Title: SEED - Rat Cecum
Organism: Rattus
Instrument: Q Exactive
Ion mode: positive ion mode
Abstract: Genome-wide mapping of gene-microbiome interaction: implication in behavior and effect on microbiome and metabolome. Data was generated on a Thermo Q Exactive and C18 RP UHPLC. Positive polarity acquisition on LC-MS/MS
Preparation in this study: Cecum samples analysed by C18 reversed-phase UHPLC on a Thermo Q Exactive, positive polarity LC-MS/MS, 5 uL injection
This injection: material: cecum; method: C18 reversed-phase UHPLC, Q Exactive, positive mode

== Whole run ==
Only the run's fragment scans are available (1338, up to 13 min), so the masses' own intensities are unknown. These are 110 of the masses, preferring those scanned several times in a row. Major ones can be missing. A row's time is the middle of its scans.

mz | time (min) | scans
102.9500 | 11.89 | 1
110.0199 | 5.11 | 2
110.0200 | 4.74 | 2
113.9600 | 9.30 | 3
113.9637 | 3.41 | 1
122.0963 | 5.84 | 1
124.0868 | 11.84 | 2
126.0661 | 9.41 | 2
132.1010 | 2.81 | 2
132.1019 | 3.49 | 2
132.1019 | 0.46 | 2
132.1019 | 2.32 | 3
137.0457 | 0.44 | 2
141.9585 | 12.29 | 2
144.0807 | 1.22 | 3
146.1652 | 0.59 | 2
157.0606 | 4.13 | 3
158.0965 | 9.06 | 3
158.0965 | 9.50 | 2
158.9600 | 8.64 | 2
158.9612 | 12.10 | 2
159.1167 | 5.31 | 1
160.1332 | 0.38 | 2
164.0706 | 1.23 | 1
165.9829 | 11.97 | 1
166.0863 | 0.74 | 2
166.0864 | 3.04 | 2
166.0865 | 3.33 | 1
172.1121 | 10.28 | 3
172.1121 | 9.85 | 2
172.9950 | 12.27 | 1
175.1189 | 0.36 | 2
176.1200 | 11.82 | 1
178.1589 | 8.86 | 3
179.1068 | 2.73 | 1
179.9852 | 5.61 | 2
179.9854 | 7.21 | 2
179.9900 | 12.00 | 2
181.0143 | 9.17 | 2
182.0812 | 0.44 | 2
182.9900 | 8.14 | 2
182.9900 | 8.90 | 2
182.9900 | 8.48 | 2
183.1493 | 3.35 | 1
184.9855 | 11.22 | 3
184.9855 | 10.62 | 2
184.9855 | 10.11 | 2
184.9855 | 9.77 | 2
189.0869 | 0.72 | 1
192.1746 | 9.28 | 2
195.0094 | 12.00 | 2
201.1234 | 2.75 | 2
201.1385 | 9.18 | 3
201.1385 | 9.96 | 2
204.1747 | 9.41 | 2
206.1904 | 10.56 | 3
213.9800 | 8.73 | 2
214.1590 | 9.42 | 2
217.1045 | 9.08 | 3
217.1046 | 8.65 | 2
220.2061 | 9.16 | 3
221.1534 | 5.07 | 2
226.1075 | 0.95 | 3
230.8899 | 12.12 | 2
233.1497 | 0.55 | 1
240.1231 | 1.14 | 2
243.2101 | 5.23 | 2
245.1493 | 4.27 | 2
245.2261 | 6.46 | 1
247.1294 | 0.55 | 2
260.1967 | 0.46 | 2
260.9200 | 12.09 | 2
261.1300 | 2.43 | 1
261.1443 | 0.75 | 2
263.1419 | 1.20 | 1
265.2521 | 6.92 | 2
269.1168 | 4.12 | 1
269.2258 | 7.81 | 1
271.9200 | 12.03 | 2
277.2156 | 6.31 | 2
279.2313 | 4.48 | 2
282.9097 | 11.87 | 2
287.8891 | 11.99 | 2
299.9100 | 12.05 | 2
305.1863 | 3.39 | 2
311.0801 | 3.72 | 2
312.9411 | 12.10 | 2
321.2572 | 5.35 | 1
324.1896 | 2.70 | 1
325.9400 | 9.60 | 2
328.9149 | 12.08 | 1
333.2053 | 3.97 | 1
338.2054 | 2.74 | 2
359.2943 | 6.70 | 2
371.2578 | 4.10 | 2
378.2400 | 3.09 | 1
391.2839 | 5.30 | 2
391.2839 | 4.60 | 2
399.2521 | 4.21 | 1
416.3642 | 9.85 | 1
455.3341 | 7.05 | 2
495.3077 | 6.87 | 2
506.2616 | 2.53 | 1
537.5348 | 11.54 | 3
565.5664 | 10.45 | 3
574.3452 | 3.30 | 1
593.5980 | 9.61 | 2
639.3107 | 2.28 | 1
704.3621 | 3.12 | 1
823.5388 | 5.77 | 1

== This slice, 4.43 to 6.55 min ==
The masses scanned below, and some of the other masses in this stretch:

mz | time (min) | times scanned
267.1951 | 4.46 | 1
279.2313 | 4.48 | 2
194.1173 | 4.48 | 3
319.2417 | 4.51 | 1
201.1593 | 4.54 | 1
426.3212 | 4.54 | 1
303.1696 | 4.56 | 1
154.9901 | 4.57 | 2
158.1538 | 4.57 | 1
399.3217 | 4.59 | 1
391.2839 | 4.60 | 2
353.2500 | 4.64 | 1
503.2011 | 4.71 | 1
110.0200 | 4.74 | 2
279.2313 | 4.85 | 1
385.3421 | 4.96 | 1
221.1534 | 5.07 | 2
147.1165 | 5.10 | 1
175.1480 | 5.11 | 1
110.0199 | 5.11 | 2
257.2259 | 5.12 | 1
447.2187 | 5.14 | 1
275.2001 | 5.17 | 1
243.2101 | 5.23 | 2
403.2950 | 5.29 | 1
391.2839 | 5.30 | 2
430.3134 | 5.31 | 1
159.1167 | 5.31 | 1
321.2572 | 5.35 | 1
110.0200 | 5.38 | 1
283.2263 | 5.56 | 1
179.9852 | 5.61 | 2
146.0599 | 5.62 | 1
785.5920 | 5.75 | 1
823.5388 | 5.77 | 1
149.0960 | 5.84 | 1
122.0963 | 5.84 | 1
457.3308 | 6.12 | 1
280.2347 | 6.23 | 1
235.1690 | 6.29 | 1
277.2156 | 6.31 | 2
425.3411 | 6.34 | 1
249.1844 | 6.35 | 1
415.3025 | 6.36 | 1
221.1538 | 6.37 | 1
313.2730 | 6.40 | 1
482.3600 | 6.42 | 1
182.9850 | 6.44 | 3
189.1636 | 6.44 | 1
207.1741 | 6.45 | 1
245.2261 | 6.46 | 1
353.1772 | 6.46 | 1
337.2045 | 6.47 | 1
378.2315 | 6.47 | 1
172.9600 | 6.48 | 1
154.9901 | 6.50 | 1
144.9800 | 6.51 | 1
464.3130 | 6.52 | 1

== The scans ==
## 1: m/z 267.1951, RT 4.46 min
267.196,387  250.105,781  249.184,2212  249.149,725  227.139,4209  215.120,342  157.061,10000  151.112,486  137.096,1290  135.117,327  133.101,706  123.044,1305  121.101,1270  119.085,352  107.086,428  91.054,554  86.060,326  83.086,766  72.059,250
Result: Best ion formula, uncertain: C16H27O3+. Some main peaks are unassigned, so the spectrum may be mixed.

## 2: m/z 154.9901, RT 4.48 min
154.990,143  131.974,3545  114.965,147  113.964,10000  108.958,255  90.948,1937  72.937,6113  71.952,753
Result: Reads as inorganic or metal-containing ion.

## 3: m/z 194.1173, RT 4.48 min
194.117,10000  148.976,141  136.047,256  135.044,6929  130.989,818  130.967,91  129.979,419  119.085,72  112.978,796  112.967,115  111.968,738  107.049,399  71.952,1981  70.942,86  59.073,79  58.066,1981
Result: Ion C11H16NO2+, likely [M]+ of C11H16NO2; structure open.
Peak assignments: 58.066 = C3H8N+; 107.049 = C7H7O+ loss of C4H9NO; 135.044 = C8H7O2+ loss of C3H9N; 194.117 = C11H16NO2+ (precursor)
Possible structures for C11H16NO2 [M]+ (probability): (4-carboxyphenyl)methyl-trimethylazanium, C[N+](C)(C)Cc1ccc(C(=O)O)cc1, p=48%; (3-carboxyphenyl)methyl-trimethylazanium, C[N+](C)(C)Cc1cccc(C(=O)O)c1, p=3%; something else, p=49%

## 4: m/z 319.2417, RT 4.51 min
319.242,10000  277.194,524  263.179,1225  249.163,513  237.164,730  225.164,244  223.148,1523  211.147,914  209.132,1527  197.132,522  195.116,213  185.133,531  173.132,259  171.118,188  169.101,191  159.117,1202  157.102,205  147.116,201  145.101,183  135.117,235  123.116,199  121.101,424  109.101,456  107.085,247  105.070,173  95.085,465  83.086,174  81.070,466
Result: Best ion formula, uncertain: C24H31+.
Peak assignments: 81.070 = C6H9+; 83.086 = C6H11+; 95.085 = C7H11+; 105.070 = C8H9+; 107.085 = C8H11+; 109.101 = C8H13+; 121.101 = C9H13+; 123.116 = C9H15+; 135.117 = C10H15+; 145.101 = C11H13+; 147.116 = C11H15+; 157.102 = C12H13+; 159.117 = C12H15+; 169.101 = C13H13+; 171.118 = C13H15+; 173.132 = C13H17+; 185.133 = C14H17+; 195.116 = C15H15+; 197.132 = C15H17+; 209.132 = C16H17+; 211.147 = C16H19+; 223.148 = C17H19+ loss of C7H12; 225.164 = C17H21+ loss of C7H10; 237.164 = C18H21+ loss of C6H10; 249.163 = C19H21+ loss of C5H10; 263.179 = C20H23+ loss of C4H8; 277.194 = C21H25+ loss of C3H6; 319.242 = C24H31+ (precursor)

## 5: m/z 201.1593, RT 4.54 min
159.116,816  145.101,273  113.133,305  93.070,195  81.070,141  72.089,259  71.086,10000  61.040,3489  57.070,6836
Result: Ion C10H21N2O2+, likely [M+H]+ of C10H20N2O2; structure open.
Peak assignments: 57.070 = C4H9+; 71.086 = C5H11+

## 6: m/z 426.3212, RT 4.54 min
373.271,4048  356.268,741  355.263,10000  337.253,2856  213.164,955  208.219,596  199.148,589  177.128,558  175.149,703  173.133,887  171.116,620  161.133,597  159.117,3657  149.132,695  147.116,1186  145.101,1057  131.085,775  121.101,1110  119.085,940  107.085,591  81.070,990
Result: [M+NH4]+ of C24H40O5, probably Muricholic acid, CC(CCC(=O)O)C1CCC2C3C(O)C(O)C4CC(O)CCC4(C)C3CCC12C. Class: Steroids and steroid derivatives.
Peak assignments: 81.070 = C6H9+; 107.085 = C8H11+; 119.085 = C9H11+; 121.101 = C9H13+; 131.085 = C10H11+; 145.101 = C11H13+; 147.116 = C11H15+; 149.132 = C11H17+; 159.117 = C12H15+; 161.133 = C12H17+; 171.116 = C13H15+; 173.133 = C13H17+; 177.128 = C12H17O+; 199.148 = C15H19+; 213.164 = C16H21+; 337.253 = C24H33O+; 355.263 = C24H35O2+
Possible structures for C24H40O5 [M+NH4]+ (probability): Muricholic acid, CC(CCC(=O)O)C1CCC2C3C(O)C(O)C4CC(O)CCC4(C)C3CCC12C, p=71%; CC(CCC(=O)O)C1CCC2C3C(O)CC4CC(O)CCC4(C)C3C(O)CC12C, p=5%; something else, p=24%

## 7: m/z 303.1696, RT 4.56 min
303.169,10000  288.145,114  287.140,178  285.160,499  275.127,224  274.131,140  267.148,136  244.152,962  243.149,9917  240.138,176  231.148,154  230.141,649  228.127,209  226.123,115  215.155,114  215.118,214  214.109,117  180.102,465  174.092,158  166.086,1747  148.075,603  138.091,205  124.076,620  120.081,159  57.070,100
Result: Tentatively CCC1=C(C)C(=O)NC1=Cc1[nH]c(C)c(CCC(=O)O)c1C or a related isomer (C17H22N2O3, [M+H]+). Class: Tetrapyrroles and derivatives.
Peak assignments: 124.076 = C7H10NO+; 148.075 = C9H10NO+; 166.086 = C9H12NO2+; 180.102 = C10H14NO2+; 243.149 = C15H19N2O+ loss of C2H4O2; 285.160 = C17H21N2O2+ loss of H2O; 303.169 = C17H23N2O3+ (precursor)
Possible structures for C17H22N2O3 [M+H]+ (probability): CCC1=C(C)C(=O)NC1=Cc1[nH]c(C)c(CCC(=O)O)c1C, p=20%; CCC1=C(CC)C(=Cc2[nH]cc(CCC(=O)O)c2C)NC1=O, p=4%; CCC1=C(C)C(=O)NC1=Cc1cc(C)c(CCCC(=O)O)[nH]1, p=3%; something else, p=73%

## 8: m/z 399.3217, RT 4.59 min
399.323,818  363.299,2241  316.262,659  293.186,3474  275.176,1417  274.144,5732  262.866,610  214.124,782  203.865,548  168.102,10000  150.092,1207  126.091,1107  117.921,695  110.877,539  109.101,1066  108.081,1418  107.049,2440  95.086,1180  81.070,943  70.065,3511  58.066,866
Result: Best ion formula, uncertain: C22H43N2O4+. This ion alone may not settle the call.
Peak assignments: 58.066 = C3H8N+; 70.065 = C4H8N+; 81.070 = C6H9+; 95.086 = C7H11+; 107.049 = C7H7O+; 108.081 = C7H10N+; 109.101 = C8H13+; 126.091 = C7H12NO+; 150.092 = C9H12NO+; 168.102 = C9H14NO2+; 363.299 = C22H39N2O2+ loss of 2 H2O; 399.323 = C22H43N2O4+ (precursor)

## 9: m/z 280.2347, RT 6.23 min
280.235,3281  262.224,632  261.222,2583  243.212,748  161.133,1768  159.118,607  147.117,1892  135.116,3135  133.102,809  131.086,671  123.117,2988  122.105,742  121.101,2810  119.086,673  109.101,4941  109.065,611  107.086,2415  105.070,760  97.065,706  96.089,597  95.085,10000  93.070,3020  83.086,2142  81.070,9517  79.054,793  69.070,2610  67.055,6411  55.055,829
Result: Best ion formula, uncertain: C18H31O2+. What was isolated is the M+1 isotope of that ion.

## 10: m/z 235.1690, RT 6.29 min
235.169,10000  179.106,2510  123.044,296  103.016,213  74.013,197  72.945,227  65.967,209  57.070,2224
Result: [M+H]+ of C15H22O2, probably 3,5-Ditert-butyl-4-hydroxybenzaldehyde, CC(C)(C)c1cc(C=O)cc(C(C)(C)C)c1O.
Peak assignments: 57.070 = C4H9+ (*C(C)(C)C); 123.044 = C7H7O2+; 179.106 = C11H15O2+ (*c1cc(C=O)cc(C(C)(C)C)c1O); 235.169 = C15H23O2+ (precursor)
Possible structures for C15H22O2 [M+H]+ (probability): 3,5-Ditert-butyl-4-hydroxybenzaldehyde, CC(C)(C)c1cc(C=O)cc(C(C)(C)C)c1O, p=88%; 3,5-Di-tert-butylsalicylaldehyde, CC(C)(C)c1cc(C=O)c(O)c(C(C)(C)C)c1, p=6%; something else, p=6%

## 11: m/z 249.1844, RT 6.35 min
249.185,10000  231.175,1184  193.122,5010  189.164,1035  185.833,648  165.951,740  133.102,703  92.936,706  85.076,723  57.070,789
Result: Ion C16H25O2+, likely [M+H]+ of C16H24O2; structure open.
Peak assignments: 57.070 = C4H9+; 133.102 = C10H13+; 189.164 = C14H21+ loss of C2H4O2; 193.122 = C12H17O2+ loss of C4H8; 249.185 = C16H25O2+ (precursor)
Possible structures for C16H24O2 [M+H]+ (probability): 3',5'-Bis(tert-butyl)-4'-hydroxyacetophenone, CC(=O)c1cc(C(C)(C)C)c(O)c(C(C)(C)C)c1, p=30%; 4-tert-butyl-3-methoxy-2-(3-methylbut-2-enyl)phenol, COc1c(C(C)(C)C)ccc(O)c1CC=C(C)C, p=5%; something else, p=65%

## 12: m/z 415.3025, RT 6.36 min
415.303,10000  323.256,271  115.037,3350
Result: Best ion formula, uncertain: C21H44NaO6+.
Peak assignments: 115.037 = C3H8NaO3+; 323.256 = C18H36NaO3+ loss of C3H8O3; 415.303 = C21H44NaO6+ (precursor)

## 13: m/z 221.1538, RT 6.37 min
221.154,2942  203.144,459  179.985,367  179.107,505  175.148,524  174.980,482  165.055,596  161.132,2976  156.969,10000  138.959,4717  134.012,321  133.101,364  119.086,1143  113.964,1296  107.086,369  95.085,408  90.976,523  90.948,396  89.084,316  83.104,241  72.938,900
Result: Best ion formula, uncertain: C14H21O2+. Some main peaks are unassigned, so the spectrum may be mixed.

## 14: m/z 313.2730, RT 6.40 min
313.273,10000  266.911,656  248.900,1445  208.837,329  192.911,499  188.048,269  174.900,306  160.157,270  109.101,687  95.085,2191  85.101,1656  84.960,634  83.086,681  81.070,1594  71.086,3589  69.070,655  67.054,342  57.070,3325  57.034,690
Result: Probably MG 16:0, C19H38O4, as [M+H-H2O]+.
Peak assignments: 57.034 = C3H5O+; 57.070 = C4H9+; 67.054 = C5H7+; 69.070 = C5H9+; 71.086 = C5H11+; 81.070 = C6H9+; 83.086 = C6H11+; 85.101 = C6H13+; 95.085 = C7H11+; 109.101 = C8H13+; 313.273 = C19H37O3+ (precursor)

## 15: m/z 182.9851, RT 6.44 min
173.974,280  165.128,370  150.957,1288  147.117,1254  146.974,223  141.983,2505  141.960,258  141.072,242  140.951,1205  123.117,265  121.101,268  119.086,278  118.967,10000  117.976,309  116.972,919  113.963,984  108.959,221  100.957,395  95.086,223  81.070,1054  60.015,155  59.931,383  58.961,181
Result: Reads as inorganic or metal-containing ion.

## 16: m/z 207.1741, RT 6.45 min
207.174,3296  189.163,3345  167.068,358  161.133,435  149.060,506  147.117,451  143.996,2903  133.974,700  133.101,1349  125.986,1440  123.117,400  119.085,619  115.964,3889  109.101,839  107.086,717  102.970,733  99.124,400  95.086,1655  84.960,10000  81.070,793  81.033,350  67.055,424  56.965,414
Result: The ion is C14H23O+. Some main peaks are unassigned, so the spectrum may be mixed.

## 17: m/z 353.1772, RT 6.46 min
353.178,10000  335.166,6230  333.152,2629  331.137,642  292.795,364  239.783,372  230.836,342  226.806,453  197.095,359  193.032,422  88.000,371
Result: Best ion formula, uncertain: C20H22FN4O+. This scan alone may not settle the call.
Peak assignments: 335.166 = C20H20FN4+ loss of H2O; 353.178 = C20H22FN4O+ (precursor)

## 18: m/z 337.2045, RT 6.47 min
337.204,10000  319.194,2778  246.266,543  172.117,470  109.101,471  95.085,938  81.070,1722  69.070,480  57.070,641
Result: Losses from the precursor: H2O to 319.194. Low-mass fragments fit 109.101 C8H13+, 95.085 C7H11+, 81.070 C6H9+, 69.070 C5H9+, 57.070 C4H9+. Ranked ion formulas (unconfirmed): C19H30ClN2O+ 0.15. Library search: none.

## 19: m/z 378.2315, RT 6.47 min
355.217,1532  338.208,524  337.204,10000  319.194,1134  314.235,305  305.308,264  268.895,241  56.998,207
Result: Formula: undetermined. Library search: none.

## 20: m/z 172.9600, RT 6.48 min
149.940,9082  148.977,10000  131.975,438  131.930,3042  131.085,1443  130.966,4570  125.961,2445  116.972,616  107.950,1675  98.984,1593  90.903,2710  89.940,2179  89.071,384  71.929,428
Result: Reads as inorganic or metal-containing ion.

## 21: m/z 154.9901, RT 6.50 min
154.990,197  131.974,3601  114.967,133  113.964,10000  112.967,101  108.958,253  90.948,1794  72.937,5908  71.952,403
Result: Reads as inorganic or metal-containing ion.

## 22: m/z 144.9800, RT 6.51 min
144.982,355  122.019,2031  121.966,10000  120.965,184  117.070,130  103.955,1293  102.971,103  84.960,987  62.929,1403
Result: Reads as inorganic or metal-containing ion.

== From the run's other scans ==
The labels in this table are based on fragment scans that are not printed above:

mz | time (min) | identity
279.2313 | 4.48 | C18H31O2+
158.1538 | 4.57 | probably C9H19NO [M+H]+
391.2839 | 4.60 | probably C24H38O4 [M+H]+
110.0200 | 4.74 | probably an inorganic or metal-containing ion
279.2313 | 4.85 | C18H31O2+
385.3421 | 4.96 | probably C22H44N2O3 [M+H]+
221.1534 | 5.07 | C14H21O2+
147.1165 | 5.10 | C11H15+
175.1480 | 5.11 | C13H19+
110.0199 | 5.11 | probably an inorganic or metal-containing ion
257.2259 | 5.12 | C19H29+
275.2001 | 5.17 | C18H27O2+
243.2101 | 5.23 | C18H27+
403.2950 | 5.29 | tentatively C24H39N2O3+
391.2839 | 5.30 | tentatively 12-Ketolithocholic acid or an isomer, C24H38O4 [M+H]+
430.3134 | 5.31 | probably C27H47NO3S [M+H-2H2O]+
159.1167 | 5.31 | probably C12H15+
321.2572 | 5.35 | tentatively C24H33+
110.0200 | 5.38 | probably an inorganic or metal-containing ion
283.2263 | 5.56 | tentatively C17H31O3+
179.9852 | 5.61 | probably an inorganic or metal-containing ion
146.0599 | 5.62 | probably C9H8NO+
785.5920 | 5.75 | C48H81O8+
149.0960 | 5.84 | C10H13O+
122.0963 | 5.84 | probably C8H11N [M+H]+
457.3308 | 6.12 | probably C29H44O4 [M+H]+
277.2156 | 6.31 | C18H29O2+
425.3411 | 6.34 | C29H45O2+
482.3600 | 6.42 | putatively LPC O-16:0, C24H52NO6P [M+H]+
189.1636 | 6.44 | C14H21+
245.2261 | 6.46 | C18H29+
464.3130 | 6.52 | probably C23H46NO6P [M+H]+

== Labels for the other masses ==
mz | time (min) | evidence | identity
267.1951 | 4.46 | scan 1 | tentatively C16H27O3+ (the spectrum may be mixed)
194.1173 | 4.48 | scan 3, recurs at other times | probably C11H16NO2 [M]+ (perhaps background, or a peak's tail)
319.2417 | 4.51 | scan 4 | tentatively C24H31+
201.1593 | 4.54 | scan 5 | probably C10H20N2O2 [M+H]+
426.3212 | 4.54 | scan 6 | likely Muricholic acid, C24H40O5 [M+NH4]+
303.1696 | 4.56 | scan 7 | tentatively CCC1=C(C)C(=O)NC1=Cc1[nH]c(C)c(CCC(=O)O)c1C or an isomer, C17H22N2O3 [M+H]+
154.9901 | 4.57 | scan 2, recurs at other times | probably an inorganic or metal-containing ion (perhaps background, or a peak's tail)
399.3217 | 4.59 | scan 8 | tentatively C22H43N2O4+
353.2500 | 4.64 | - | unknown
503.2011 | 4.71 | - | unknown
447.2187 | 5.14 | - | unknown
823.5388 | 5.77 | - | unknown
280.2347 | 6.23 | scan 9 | perhaps an isotope peak of C18H31O2+
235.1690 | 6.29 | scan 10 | likely 3,5-Ditert-butyl-4-hydroxybenzaldehyde, C15H22O2 [M+H]+, usually a lab contaminant
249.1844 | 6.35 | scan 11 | probably C16H24O2 [M+H]+
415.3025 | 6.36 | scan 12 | tentatively C21H44NaO6+
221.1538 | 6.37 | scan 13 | tentatively C14H21O2+ (the spectrum may be mixed)
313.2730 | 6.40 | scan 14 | likely MG 16:0, C19H38O4 [M+H-H2O]+
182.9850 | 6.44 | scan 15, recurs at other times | probably an inorganic or metal-containing ion (perhaps background, or a peak's tail)
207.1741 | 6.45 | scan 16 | probably C14H23O+ (the spectrum may be mixed)
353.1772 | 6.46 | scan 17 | tentatively C20H22FN4O+
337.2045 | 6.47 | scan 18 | unknown
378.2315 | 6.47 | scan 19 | unknown
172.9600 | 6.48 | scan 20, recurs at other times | probably an inorganic or metal-containing ion (perhaps background, or a peak's tail)
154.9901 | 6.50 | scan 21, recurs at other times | probably an inorganic or metal-containing ion (perhaps background, or a peak's tail)
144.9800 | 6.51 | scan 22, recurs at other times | probably an inorganic or metal-containing ion (perhaps background, or a peak's tail)